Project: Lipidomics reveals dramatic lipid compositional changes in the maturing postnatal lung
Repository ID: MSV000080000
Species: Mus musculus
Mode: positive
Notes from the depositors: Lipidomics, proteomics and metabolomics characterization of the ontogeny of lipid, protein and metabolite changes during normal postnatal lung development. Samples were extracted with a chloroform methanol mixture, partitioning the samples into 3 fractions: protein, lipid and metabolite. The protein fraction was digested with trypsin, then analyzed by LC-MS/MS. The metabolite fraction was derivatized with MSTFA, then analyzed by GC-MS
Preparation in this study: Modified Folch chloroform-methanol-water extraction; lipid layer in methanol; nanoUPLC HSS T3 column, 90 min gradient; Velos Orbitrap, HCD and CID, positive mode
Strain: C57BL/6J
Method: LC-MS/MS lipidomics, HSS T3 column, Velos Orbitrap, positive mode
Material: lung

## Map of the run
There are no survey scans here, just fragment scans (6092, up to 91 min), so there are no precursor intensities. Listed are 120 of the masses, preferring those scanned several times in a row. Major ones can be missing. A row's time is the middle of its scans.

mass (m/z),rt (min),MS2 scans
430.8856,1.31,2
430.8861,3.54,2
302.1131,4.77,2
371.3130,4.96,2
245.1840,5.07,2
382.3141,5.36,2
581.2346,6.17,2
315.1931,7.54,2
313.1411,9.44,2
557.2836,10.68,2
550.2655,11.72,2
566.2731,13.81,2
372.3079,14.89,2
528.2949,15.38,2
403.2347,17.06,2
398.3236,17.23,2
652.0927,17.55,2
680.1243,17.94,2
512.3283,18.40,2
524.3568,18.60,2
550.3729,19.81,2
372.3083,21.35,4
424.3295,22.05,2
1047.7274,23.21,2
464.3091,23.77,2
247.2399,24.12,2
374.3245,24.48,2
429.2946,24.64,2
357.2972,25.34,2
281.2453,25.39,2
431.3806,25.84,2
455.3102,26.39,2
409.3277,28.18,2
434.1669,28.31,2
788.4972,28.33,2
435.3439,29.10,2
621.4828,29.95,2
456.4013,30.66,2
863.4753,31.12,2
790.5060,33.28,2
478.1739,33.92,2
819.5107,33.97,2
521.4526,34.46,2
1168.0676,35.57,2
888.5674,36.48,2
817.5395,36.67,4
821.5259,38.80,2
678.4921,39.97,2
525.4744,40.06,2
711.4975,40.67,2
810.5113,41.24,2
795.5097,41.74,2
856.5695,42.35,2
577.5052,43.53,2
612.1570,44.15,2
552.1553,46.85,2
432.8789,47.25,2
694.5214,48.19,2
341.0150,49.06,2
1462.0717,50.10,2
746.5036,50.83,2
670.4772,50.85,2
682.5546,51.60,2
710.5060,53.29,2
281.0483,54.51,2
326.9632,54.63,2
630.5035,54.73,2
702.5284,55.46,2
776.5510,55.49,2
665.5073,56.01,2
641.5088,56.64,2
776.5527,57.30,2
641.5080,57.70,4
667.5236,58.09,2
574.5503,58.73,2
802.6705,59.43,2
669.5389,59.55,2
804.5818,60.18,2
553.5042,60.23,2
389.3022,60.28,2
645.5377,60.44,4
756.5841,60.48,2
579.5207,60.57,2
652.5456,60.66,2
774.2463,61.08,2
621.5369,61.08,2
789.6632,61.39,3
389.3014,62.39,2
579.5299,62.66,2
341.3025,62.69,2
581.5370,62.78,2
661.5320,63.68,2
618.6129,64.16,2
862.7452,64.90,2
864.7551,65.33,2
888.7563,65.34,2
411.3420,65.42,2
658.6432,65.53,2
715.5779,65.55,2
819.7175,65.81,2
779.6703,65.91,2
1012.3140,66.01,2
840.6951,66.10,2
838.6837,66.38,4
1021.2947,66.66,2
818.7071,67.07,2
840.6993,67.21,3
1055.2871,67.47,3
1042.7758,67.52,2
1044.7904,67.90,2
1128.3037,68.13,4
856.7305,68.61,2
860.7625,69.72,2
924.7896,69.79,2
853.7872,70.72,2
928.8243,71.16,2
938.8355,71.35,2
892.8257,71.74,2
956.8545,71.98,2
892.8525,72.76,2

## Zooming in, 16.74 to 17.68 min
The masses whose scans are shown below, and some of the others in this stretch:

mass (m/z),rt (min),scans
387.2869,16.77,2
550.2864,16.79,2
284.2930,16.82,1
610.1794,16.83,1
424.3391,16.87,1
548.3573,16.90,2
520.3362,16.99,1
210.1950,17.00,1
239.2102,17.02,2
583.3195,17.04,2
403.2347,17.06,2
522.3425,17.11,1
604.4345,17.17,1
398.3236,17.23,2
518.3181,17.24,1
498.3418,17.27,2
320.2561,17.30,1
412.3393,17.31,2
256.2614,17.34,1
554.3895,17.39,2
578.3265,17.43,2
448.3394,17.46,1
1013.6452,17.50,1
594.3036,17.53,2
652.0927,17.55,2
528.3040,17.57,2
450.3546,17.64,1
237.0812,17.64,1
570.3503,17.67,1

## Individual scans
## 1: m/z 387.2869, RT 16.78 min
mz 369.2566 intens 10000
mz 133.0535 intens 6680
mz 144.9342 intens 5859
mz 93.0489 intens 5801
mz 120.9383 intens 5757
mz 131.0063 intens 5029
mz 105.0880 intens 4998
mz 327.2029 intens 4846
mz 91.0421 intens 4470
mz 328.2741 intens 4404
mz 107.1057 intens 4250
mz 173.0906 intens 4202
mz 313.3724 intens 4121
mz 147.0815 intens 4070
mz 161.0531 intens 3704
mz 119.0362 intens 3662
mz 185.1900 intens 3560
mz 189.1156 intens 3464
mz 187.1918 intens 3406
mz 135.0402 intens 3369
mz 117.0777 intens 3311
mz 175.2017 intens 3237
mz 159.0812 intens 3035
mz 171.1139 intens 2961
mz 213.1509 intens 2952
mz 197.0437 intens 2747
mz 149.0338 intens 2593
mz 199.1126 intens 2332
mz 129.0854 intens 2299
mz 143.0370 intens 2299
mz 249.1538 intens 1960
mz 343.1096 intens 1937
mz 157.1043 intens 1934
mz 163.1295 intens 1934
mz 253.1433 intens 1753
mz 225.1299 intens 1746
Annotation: Composition C25H39O3+; not identified further. This scan alone may not settle the call. Some main peaks are unassigned, so the spectrum may be mixed.

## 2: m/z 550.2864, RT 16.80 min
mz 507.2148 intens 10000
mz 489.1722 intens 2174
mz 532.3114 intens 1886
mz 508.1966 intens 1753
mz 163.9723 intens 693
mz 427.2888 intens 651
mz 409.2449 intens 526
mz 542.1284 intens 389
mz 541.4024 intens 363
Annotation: Composition C27H46NNaO7P+; not identified further. This scan alone may not settle the call. Some main peaks are unassigned, so the spectrum may be mixed.

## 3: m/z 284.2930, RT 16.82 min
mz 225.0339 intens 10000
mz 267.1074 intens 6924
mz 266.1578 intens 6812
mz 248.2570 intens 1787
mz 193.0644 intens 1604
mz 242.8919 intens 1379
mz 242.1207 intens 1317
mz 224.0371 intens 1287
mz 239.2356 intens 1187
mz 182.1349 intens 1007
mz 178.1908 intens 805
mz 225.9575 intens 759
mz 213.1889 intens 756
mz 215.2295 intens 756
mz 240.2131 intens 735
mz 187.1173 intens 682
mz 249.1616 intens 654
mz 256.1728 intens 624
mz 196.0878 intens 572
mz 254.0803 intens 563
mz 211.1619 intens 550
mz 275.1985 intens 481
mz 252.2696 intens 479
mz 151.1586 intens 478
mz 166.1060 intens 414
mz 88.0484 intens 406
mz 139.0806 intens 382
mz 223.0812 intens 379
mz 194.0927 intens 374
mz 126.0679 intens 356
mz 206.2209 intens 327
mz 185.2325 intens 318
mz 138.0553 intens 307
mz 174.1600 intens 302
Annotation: Tentative composition C18H38NO+. Some main peaks are unassigned, so the spectrum may be mixed.

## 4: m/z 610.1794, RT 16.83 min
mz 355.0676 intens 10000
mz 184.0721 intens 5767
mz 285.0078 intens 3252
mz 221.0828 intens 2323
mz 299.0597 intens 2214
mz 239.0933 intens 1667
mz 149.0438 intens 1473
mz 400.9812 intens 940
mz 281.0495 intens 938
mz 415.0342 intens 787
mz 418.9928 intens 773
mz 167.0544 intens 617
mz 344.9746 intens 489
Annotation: Reads as siloxane background ion.

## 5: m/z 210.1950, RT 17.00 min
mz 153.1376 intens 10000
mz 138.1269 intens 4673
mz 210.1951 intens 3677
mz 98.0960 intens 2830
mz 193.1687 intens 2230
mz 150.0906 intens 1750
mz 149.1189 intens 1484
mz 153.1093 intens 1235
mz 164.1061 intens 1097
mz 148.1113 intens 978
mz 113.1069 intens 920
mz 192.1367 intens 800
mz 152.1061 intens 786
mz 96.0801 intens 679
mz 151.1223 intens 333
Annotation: C12H24N3+; most likely C12H23N3 as [M+H]+. No structure assigned.
Assigned peaks: 210.1951 = C12H24N3+ (precursor); 193.1687 = C12H21N2+ (loss of NH3); 153.1376 = C9H17N2+ (loss of C3H7N); 149.1189 = C10H15N+•; 138.1269 = C9H16N+ (loss of C3H8N2); 113.1069 = C6H13N2+ (loss of C6H11N); 98.0960 = C6H12N+; 96.0801 = C6H10N+

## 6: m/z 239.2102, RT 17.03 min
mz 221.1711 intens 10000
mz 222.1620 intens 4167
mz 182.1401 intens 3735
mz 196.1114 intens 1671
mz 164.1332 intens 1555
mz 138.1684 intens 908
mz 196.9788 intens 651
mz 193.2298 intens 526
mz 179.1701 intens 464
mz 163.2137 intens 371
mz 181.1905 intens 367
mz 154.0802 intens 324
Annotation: Composition C14H27N2O+; not identified further. This scan alone may not settle the call. Some main peaks are unassigned, so the spectrum may be mixed.

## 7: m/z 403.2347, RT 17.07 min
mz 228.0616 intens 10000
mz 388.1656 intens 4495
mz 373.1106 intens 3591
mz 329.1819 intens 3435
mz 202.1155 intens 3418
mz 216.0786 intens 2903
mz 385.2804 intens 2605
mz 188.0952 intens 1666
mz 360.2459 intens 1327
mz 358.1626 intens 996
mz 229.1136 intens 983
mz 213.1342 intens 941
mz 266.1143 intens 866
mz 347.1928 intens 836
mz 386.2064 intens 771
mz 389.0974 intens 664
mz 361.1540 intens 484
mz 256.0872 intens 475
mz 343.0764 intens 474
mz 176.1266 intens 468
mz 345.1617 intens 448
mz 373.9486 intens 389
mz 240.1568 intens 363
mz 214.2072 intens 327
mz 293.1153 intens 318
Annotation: Tentative composition C26H31N2O2+. This scan alone may not settle the call. Some main peaks are unassigned, so the spectrum may be mixed.

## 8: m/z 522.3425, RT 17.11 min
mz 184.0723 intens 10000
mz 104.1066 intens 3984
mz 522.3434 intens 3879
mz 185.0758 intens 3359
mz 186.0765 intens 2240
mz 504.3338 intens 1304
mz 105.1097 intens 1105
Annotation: Losses from the precursor: H2O to 504.3338. By mass alone: 104.1066 C5H14NO+.

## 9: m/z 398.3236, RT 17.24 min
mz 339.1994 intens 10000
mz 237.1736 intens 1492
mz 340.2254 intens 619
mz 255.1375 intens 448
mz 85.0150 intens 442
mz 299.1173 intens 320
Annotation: Composition C23H44NO4+; not identified further. This scan alone may not settle the call. Some main peaks are unassigned, so the spectrum may be mixed.

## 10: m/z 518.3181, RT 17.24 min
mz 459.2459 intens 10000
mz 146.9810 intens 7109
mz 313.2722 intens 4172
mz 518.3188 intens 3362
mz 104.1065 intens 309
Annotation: Tentatively the lipid LPC 16:0 (C24H50NO7P, [M+Na]+).
Assigned peaks: 518.3188 = C24H50NNaO7P+ (precursor); 459.2459 = C21H41NaO7P+ (loss of C3H9N); 313.2722 = C19H37O3+; 146.9810 = C2H5NaO4P+

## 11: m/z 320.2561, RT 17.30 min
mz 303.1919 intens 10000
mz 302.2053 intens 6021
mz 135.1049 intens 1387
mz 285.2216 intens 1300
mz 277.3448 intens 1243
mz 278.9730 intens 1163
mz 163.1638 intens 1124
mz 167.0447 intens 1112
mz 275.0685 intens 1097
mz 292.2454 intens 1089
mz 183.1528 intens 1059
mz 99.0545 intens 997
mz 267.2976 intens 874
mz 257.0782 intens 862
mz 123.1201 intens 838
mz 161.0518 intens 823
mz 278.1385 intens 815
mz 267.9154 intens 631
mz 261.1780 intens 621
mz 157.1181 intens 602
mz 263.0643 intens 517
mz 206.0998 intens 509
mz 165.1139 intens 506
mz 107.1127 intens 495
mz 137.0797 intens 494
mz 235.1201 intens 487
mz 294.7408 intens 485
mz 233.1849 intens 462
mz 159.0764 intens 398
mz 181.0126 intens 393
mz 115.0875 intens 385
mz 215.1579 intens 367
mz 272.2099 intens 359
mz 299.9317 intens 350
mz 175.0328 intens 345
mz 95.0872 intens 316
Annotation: Tentative composition C20H34NO2+. Some main peaks are unassigned, so the spectrum may be mixed.

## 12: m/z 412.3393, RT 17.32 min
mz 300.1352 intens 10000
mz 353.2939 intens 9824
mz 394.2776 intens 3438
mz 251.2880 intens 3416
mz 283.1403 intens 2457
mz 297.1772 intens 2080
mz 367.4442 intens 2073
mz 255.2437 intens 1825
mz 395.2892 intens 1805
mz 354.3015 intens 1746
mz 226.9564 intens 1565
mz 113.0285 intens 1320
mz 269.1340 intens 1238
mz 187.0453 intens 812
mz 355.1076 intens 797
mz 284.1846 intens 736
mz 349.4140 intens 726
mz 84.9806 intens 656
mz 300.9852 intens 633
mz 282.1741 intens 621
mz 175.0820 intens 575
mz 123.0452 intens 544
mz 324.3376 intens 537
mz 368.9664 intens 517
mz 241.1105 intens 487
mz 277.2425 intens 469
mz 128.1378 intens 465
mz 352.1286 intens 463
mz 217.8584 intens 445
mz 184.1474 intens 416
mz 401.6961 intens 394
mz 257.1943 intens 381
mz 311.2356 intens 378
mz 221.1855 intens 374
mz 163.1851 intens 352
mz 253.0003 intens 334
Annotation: Composition C24H46NO4+; not identified further. This scan alone may not settle the call. Some main peaks are unassigned, so the spectrum may be mixed.

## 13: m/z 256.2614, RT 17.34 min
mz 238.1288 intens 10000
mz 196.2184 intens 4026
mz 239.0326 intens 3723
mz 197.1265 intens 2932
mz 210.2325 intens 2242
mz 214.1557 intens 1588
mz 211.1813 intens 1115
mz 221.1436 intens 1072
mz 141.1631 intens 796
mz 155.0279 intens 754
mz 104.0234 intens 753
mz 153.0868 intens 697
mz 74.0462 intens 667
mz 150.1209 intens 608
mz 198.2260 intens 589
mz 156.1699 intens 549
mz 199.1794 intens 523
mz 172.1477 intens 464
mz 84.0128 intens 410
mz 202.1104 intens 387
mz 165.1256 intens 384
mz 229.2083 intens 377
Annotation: Tentative composition C16H34NO+. Some main peaks are unassigned, so the spectrum may be mixed.

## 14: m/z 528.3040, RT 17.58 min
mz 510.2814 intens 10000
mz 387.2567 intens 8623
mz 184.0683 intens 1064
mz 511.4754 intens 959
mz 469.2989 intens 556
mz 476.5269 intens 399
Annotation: Tentative composition C27H47NO7P+. This scan alone may not settle the call. Some main peaks are unassigned, so the spectrum may be mixed.

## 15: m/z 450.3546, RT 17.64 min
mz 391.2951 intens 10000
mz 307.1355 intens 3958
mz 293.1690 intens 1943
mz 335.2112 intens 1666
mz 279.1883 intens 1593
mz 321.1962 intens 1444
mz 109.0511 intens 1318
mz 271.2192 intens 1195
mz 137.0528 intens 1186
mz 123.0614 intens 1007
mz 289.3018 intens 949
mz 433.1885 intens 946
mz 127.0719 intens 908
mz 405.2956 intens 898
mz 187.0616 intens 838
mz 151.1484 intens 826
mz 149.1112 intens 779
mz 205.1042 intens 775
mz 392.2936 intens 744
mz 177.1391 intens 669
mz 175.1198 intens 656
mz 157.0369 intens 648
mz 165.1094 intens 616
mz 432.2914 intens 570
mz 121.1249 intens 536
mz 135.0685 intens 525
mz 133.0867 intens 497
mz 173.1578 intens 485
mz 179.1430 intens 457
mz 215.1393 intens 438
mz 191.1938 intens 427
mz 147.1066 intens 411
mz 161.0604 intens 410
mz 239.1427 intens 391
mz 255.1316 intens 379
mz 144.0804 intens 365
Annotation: Tentative composition C27H48NO4+.

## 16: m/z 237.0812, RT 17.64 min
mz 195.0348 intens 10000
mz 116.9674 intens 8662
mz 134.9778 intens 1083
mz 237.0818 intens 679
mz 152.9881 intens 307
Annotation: Reads as inorganic or metal-containing ion.

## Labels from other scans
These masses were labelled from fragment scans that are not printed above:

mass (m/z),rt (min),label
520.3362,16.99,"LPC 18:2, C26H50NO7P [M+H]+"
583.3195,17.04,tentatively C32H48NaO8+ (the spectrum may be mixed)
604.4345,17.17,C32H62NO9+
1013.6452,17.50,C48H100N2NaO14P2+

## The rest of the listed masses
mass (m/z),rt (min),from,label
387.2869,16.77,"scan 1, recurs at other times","probably C25H39O3+ (the spectrum may be mixed) (perhaps background, or a peak's tail)"
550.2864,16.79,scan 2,probably C27H46NNaO7P+ (the spectrum may be mixed)
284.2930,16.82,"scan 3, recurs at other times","tentatively C18H38NO+ (the spectrum may be mixed) (perhaps background, or a peak's tail)"
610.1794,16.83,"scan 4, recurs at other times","probably a siloxane background ion (perhaps background, or a peak's tail)"
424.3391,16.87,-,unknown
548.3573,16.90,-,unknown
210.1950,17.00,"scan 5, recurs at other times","probably C12H23N3 [M+H]+ (perhaps background, or a peak's tail)"
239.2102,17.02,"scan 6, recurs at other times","probably C14H27N2O+ (the spectrum may be mixed) (perhaps background, or a peak's tail)"
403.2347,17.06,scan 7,tentatively C26H31N2O2+ (the spectrum may be mixed)
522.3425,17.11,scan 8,unknown
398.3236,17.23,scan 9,probably C23H44NO4+ (the spectrum may be mixed)
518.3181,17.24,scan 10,"tentatively LPC 16:0, C24H50NO7P [M+Na]+"
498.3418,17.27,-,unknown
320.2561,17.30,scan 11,tentatively C20H34NO2+ (the spectrum may be mixed)
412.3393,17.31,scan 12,probably C24H46NO4+ (the spectrum may be mixed)
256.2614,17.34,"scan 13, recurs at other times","tentatively C16H34NO+ (the spectrum may be mixed) (perhaps background, or a peak's tail)"
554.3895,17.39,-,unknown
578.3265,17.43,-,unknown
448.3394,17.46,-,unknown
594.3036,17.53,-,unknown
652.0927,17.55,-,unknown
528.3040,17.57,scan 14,tentatively C27H47NO7P+ (the spectrum may be mixed)
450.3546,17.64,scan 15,tentatively C27H48NO4+
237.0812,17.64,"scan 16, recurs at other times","probably an inorganic or metal-containing ion (perhaps background, or a peak's tail)"
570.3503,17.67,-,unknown